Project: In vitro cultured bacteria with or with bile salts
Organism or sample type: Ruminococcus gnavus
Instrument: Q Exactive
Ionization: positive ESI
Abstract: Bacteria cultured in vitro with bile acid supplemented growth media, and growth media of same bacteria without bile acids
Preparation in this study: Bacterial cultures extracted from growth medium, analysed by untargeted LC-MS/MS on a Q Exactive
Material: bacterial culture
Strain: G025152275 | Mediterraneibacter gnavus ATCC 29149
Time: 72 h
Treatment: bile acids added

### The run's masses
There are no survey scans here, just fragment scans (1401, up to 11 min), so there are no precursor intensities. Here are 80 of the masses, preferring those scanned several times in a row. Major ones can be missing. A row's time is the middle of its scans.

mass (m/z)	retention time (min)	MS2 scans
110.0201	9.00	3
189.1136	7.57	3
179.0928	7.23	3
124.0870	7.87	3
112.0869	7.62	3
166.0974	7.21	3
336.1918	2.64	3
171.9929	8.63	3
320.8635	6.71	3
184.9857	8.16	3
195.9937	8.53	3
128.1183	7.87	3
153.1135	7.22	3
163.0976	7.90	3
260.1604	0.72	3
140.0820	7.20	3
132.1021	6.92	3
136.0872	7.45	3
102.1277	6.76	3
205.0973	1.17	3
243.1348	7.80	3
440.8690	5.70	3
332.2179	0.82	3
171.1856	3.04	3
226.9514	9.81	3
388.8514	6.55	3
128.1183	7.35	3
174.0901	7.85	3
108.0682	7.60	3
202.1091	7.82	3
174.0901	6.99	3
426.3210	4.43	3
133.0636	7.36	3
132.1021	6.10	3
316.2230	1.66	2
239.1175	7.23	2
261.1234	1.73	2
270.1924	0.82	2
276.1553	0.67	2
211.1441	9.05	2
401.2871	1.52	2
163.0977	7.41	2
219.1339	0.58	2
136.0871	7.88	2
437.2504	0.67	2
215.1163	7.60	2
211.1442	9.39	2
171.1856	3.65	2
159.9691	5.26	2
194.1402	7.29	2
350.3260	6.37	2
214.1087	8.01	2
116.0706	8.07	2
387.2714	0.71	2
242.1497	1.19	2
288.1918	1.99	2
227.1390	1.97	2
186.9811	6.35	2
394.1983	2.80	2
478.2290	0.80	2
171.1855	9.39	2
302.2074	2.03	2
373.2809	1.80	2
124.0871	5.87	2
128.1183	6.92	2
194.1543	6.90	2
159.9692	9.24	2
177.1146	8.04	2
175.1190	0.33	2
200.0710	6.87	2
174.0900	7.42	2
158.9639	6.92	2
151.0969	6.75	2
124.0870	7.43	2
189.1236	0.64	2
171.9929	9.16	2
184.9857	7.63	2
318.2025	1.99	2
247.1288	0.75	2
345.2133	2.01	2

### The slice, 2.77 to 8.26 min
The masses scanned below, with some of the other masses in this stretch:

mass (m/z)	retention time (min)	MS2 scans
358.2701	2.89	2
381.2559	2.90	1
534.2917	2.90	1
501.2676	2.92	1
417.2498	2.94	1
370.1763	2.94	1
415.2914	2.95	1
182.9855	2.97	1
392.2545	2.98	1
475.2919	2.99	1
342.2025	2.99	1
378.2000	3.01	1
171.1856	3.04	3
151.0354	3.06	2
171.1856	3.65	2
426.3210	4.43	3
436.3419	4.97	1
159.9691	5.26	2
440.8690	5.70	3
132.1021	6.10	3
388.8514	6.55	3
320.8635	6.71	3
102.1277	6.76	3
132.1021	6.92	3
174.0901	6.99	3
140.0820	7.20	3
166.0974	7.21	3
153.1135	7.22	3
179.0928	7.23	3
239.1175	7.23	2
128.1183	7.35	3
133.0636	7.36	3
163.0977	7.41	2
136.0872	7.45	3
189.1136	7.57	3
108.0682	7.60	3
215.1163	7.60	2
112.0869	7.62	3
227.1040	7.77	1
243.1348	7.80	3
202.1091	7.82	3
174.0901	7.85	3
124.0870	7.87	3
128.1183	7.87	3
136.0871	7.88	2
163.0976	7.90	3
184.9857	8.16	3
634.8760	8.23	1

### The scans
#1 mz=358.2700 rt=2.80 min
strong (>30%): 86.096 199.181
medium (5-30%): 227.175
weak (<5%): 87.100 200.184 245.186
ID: C18H36N3O4+; most likely C18H35N3O4 as [M+H]+. No structure assigned. (p = 0.99).
Peak formulas, by exact mass: m/z 86.096 C5H12N+ | m/z 199.181 C11H23N2O+ | m/z 227.175 C12H23N2O2+ | m/z 245.186 C12H25N2O3+
Candidates for C18H35N3O4 [M+H]+, with the chance of each: Leu-leu-leu, CC(C)CC(N)C(=O)NC(CC(C)C)C(=O)NC(CC(C)C)C(=O)O: 15% | Ile-Ile-Ile, CCC(C)C(N)C(=O)NC(C(=O)NC(C(=O)O)C(C)CC)C(C)CC: 4% | other: 81%

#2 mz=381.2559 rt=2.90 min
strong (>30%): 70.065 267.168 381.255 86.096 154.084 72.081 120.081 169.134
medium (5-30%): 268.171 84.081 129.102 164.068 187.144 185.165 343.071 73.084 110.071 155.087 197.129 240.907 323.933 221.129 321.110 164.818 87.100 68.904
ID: Ion formula probably C18H35N3NaO4+. What was isolated is the M+1 isotope of that ion. (p = 0.60)

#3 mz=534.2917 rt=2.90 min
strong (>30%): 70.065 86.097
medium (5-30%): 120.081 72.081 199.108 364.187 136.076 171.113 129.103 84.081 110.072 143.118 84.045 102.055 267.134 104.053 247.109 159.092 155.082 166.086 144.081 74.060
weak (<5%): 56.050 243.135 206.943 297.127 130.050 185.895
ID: C26H40N5O7+; most likely C26H39N5O7 as [M+H]+. No structure assigned. (p = 0.91). Likely class: Polypeptides. This scan alone may not settle the call.
Peak formulas, by exact mass: m/z 56.050 C3H6N+ | m/z 70.065 C4H8N+ | m/z 72.081 C4H10N+ | m/z 74.060 C3H8NO+ | m/z 84.045 C4H6NO+ | m/z 84.081 C5H10N+ | m/z 86.097 C5H12N+ | m/z 102.055 C4H8NO2+ | m/z 110.072 C5H8N3+ | m/z 120.081 C8H10N+ | m/z 129.103 C6H13N2O+ | m/z 130.050 C5H8NO3+ | m/z 136.076 C8H10NO+ | m/z 143.118 C7H15N2O+ | m/z 144.081 C10H10N+ | m/z 155.082 C7H11N2O2+ | m/z 159.092 C10H11N2+ | m/z 166.086 C9H12NO2+ | m/z 171.113 C8H15N2O2+ | m/z 199.108 C9H15N2O3+ | m/z 243.135 C11H19N2O4+ | m/z 247.109 C13H15N2O3+ | m/z 267.134 C13H19N2O4+ | m/z 364.187 C18H26N3O5+

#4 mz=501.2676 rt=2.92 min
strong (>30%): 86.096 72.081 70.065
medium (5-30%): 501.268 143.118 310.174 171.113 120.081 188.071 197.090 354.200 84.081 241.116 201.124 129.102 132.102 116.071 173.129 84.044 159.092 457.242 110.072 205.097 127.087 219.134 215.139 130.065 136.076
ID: C24H38N4NaO6+; most likely C24H38N4O6 as [M+Na]+. No structure assigned. Another ion of the same compound would help confirm this. (p = 0.76).
Peak formulas, by exact mass: m/z 70.065 C4H8N+ | m/z 72.081 C4H10N+ | m/z 84.044 C4H6NO+ | m/z 84.081 C5H10N+ | m/z 86.096 C5H12N+ | m/z 110.072 C5H8N3+ | m/z 116.071 C5H10NO2+ | m/z 120.081 C8H10N+ | m/z 127.087 C6H11N2O+ | m/z 129.102 C6H13N2O+ | m/z 130.065 C9H8N+ | m/z 132.102 C6H14NO2+ | m/z 136.076 C8H10NO+ | m/z 143.118 C7H15N2O+ | m/z 159.092 C10H11N2+ | m/z 171.113 C8H15N2O2+ | m/z 173.129 C8H17N2O2+ | m/z 188.071 C11H10NO2+ | m/z 197.090 C7H14N2NaO3+ | m/z 201.124 C9H17N2O3+ | m/z 205.097 C11H13N2O2+ | m/z 215.139 C10H19N2O3+ | m/z 219.134 C9H19N2O4+ | m/z 241.116 C9H18N2NaO4+ | m/z 310.174 C13H25N3NaO4+ | m/z 354.200 C15H29N3NaO5+ | m/z 457.242 C22H34N4NaO5+ (C2H4O lost) | m/z 501.268 precursor

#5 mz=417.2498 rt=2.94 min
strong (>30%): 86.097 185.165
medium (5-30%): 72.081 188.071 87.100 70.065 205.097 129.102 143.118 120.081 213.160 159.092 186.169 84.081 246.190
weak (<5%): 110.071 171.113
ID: Tentatively CCC(C)C(N)C(=O)NC(C(=O)NC(Cc1c[nH]c2ccccc12)C(=O)O)C(C)C or a related isomer (C22H32N4O4, [M+H]+). (p = 0.53). Likely class: Polypeptides.
Peak formulas, by exact mass: m/z 70.065 C4H8N+ | m/z 72.081 C4H10N+ | m/z 84.081 C5H10N+ | m/z 86.097 C5H12N+ | m/z 110.071 C5H8N3+ | m/z 120.081 C8H10N+ | m/z 129.102 C6H13N2O+ | m/z 143.118 C7H15N2O+ | m/z 159.092 C10H11N2+ | m/z 171.113 C8H15N2O2+ | m/z 185.165 C10H21N2O+ | m/z 188.071 C11H10NO2+ | m/z 205.097 C11H13N2O2+ | m/z 213.160 C11H21N2O2+
Candidates for C22H32N4O4 [M+H]+, with the chance of each: CCC(C)C(N)C(=O)NC(C(=O)NC(Cc1c[nH]c2ccccc12)C(=O)O)C(C)C: 15% | CCC(C)C(NC(=O)C(N)C(C)C)C(=O)NC(Cc1c[nH]c2ccccc12)C(=O)O: 8% | CC(C)CC(N)C(=O)NC(C(=O)NC(Cc1c[nH]c2ccccc12)C(=O)O)C(C)C: 8% | other: 69%

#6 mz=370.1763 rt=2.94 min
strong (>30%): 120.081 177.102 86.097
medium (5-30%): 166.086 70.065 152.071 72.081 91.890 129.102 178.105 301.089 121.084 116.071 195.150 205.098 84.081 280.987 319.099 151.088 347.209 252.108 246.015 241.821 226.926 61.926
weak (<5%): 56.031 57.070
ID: Tentatively Gly-Phe-Phe, NCC(=O)NC(Cc1ccccc1)C(=O)NC(Cc1ccccc1)C(=O)O or a related isomer (C20H23N3O4, [M+H]+). (p = 0.63). Likely class: Carboxylic acids and derivatives.
Peak formulas, by exact mass: m/z 57.070 C4H9+ | m/z 70.065 C4H8N+ | m/z 72.081 C4H10N+ | m/z 84.081 C5H10N+ | m/z 86.097 C5H12N+ | m/z 116.071 C5H10NO2+ | m/z 120.081 C8H10N+ | m/z 129.102 C6H13N2O+ | m/z 151.088 C8H11N2O+ | m/z 152.071 C8H10NO2+ | m/z 166.086 C9H12NO2+ | m/z 177.102 C10H13N2O+ | m/z 195.150 C11H19N2O+ | m/z 205.098 C11H13N2O2+

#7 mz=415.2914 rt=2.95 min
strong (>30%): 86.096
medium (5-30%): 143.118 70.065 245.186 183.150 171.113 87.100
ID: Tentatively CC(C)CC(NC(=O)C(CC(C)C)NC(=O)C(NC(=O)C(C)N)C(C)C)C(=O)O or a related isomer (C20H38N4O5, [M+H]+). (p = 0.51). Likely class: Polypeptides.
Peak formulas, by exact mass: m/z 70.065 C4H8N+ | m/z 86.096 C5H12N+ | m/z 143.118 C7H15N2O+ | m/z 171.113 C8H15N2O2+ | m/z 183.150 C10H19N2O+ | m/z 245.186 C12H25N2O3+

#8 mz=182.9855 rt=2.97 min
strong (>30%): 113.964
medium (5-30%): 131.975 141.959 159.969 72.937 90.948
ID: Reads as inorganic or metal-containing ion. (p = 0.80)

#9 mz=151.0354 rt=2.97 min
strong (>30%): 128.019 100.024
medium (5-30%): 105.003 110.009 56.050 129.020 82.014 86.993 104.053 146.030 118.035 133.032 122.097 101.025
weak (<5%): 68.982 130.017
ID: Reads as magnesium adduct ion (MgC5H7N2O2+). (p = 0.79)

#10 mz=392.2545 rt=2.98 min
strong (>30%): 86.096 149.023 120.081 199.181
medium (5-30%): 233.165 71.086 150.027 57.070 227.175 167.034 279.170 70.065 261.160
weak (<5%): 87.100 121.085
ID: Tentatively Leu-Leu-Phe, CC(C)CC(N)C(=O)NC(CC(C)C)C(=O)NC(Cc1ccccc1)C(=O)O or a related isomer (C21H33N3O4, [M+H]+). (p = 0.52). Likely class: Polypeptides.
Peak formulas, by exact mass: m/z 57.070 C4H9+ | m/z 70.065 C4H8N+ | m/z 71.086 C5H11+ | m/z 86.096 C5H12N+ | m/z 120.081 C8H10N+ | m/z 149.023 C8H5O3+ | m/z 167.034 C8H7O4+ | m/z 199.181 C11H23N2O+ | m/z 227.175 C12H23N2O2+ | m/z 233.165 C14H21N2O+ | m/z 261.160 C15H21N2O2+ | m/z 279.170 C15H23N2O3+
Candidates for C21H33N3O4 [M+H]+, with the chance of each: Leu-Leu-Phe, CC(C)CC(N)C(=O)NC(CC(C)C)C(=O)NC(Cc1ccccc1)C(=O)O: 23% | Leu-Ile-Phe, CCC(C)C(NC(=O)C(N)CC(C)C)C(=O)NC(Cc1ccccc1)C(=O)O: 10% | Ile-Leu-Phe, CCC(C)C(N)C(=O)NC(CC(C)C)C(=O)NC(Cc1ccccc1)C(=O)O: 6% | Ile-Ile-Phe, CCC(C)C(N)C(=O)NC(C(=O)NC(Cc1ccccc1)C(=O)O)C(C)CC: 6% | other: 55%

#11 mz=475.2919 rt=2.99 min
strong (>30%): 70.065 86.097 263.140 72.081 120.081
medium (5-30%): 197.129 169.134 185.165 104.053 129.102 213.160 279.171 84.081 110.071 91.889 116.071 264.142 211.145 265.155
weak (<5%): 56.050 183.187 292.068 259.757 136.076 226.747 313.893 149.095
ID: C25H39N4O5+; most likely C25H38N4O5 as [M+H]+. No structure assigned. (p = 0.86). Likely class: Polypeptides. This scan alone may not settle the call.
Peak formulas, by exact mass: m/z 56.050 C3H6N+ | m/z 70.065 C4H8N+ | m/z 72.081 C4H10N+ | m/z 84.081 C5H10N+ | m/z 86.097 C5H12N+ | m/z 110.071 C5H8N3+ | m/z 116.071 C5H10NO2+ | m/z 120.081 C8H10N+ | m/z 129.102 C6H13N2O+ | m/z 136.076 C8H10NO+ | m/z 169.134 C9H17N2O+ | m/z 183.187 C11H23N2+ | m/z 185.165 C10H21N2O+ | m/z 197.129 C10H17N2O2+ | m/z 211.145 C11H19N2O2+ | m/z 213.160 C11H21N2O2+ | m/z 263.140 C14H19N2O3+ | m/z 265.155 C14H21N2O3+ | m/z 279.171 C15H23N2O3+
Candidates for C25H38N4O5 [M+H]+, with the chance of each: CCC(C)C(NC(=O)C1CCCN1C(=O)C(Cc1ccccc1)NC(=O)C(N)C(C)C)C(=O)O (in silico): 11% | CC(C)CC(NC(=O)C1CCCN1C(=O)C(Cc1ccccc1)NC(=O)C(N)C(C)C)C(=O)O (in silico): 4% | other: 85%

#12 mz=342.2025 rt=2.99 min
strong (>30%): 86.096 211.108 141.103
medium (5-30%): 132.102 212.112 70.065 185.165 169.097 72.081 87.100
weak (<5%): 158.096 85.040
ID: Ion formula probably C16H28N3O5+. (p = 0.82).
Peak formulas, by exact mass: m/z 70.065 C4H8N+ | m/z 72.081 C4H10N+ | m/z 85.040 C3H5N2O+ | m/z 86.096 C5H12N+ | m/z 132.102 C6H14NO2+ | m/z 141.103 C7H13N2O+ | m/z 158.096 C11H12N+ | m/z 169.097 C8H13N2O2+ | m/z 185.165 C10H21N2O+ | m/z 211.108 C10H15N2O3+

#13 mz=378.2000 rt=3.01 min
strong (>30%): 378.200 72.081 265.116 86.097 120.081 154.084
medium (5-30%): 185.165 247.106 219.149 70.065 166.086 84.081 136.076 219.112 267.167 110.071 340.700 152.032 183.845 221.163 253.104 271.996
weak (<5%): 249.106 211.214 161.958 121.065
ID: C17H29N3NaO5+; most likely C17H29N3O5 as [M+Na]+. No structure assigned. (p = 0.76).
Peak formulas, by exact mass: m/z 70.065 C4H8N+ | m/z 72.081 C4H10N+ | m/z 84.081 C5H10N+ | m/z 86.097 C5H12N+ | m/z 110.071 C5H8N3+ | m/z 120.081 C8H10N+ | m/z 121.065 C8H9O+ | m/z 136.076 C8H10NO+ | m/z 152.032 C5H7NNaO3+ | m/z 154.084 C6H13NNaO2+ | m/z 166.086 C9H12NO2+ | m/z 185.165 C10H21N2O+ | m/z 219.149 C13H19N2O+ | m/z 221.163 C11H22N2NaO+ | m/z 247.106 C11H16N2NaO3+ | m/z 253.104 C11H18NaO5+ | m/z 265.116 C11H18N2NaO4+ | m/z 267.167 C12H24N2NaO3+ | m/z 378.200 precursor

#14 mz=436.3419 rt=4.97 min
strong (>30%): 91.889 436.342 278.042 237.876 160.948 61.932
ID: Ion formula probably C26H46NO4+. Some main peaks are unassigned, so the spectrum may be mixed.

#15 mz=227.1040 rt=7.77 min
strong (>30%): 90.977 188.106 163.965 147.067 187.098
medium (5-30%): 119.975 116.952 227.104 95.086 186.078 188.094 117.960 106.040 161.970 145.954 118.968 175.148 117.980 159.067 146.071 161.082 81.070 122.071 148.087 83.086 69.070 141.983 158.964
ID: Low-mass fragments fit 159.067 C8H7N4+, 148.087 C8H10N3+, 147.067 C7H7N4+, 146.071 C8H8N3+, 122.071 C6H8N3+, 106.040 C5H4N3+, 95.086 C7H11+, 83.086 C6H11+, 81.070 C6H9+, 69.070 C5H9+.

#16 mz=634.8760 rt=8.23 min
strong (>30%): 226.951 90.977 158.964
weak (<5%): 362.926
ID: Reads as salt cluster ion. (p = 0.80)

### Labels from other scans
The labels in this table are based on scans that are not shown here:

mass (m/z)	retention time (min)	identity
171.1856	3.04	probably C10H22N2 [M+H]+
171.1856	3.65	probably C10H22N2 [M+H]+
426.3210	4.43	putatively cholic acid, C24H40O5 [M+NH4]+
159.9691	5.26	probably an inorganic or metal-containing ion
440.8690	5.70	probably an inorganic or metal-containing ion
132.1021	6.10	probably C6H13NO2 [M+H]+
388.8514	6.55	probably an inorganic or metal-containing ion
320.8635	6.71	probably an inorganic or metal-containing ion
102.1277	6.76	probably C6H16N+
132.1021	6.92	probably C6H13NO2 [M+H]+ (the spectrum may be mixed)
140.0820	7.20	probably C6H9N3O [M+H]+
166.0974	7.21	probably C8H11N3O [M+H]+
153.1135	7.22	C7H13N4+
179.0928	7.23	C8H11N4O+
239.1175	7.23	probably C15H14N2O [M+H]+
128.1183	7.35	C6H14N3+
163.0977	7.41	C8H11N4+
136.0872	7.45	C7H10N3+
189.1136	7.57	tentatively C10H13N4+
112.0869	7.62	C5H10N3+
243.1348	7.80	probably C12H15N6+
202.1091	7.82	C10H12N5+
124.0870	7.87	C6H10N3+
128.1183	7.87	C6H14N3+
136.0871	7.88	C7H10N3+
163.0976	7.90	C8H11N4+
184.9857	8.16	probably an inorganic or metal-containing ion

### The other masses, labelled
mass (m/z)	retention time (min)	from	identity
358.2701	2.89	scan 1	probably C18H35N3O4 [M+H]+
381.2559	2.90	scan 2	perhaps an isotope peak of C18H35N3NaO4+
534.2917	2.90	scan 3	probably C26H39N5O7 [M+H]+
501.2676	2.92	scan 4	probably C24H38N4O6 [M+Na]+
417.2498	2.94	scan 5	tentatively CCC(C)C(N)C(=O)NC(C(=O)NC(Cc1c[nH]c2ccccc12)C(=O)O)C(C)C or an isomer, C22H32N4O4 [M+H]+
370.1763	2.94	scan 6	tentatively Gly-Phe-Phe or an isomer, C20H23N3O4 [M+H]+
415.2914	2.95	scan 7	tentatively CC(C)CC(NC(=O)C(CC(C)C)NC(=O)C(NC(=O)C(C)N)C(C)C)C(=O)O or an isomer, C20H38N4O5 [M+H]+
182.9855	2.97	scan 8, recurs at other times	probably an inorganic or metal-containing ion (perhaps background, or a peak's tail)
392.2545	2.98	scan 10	tentatively Leu-Leu-Phe or an isomer, C21H33N3O4 [M+H]+
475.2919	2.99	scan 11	probably C25H38N4O5 [M+H]+
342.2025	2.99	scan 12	tentatively C16H28N3O5+
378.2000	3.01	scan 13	probably C17H29N3O5 [M+Na]+
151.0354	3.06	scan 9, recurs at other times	probably a magnesium adduct ion (perhaps background, or a peak's tail)
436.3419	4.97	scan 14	tentatively C26H46NO4+ (the spectrum may be mixed)
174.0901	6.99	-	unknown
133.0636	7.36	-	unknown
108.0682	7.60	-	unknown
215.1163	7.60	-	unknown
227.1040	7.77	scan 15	unknown
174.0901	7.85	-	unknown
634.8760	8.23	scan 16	probably a salt cluster ion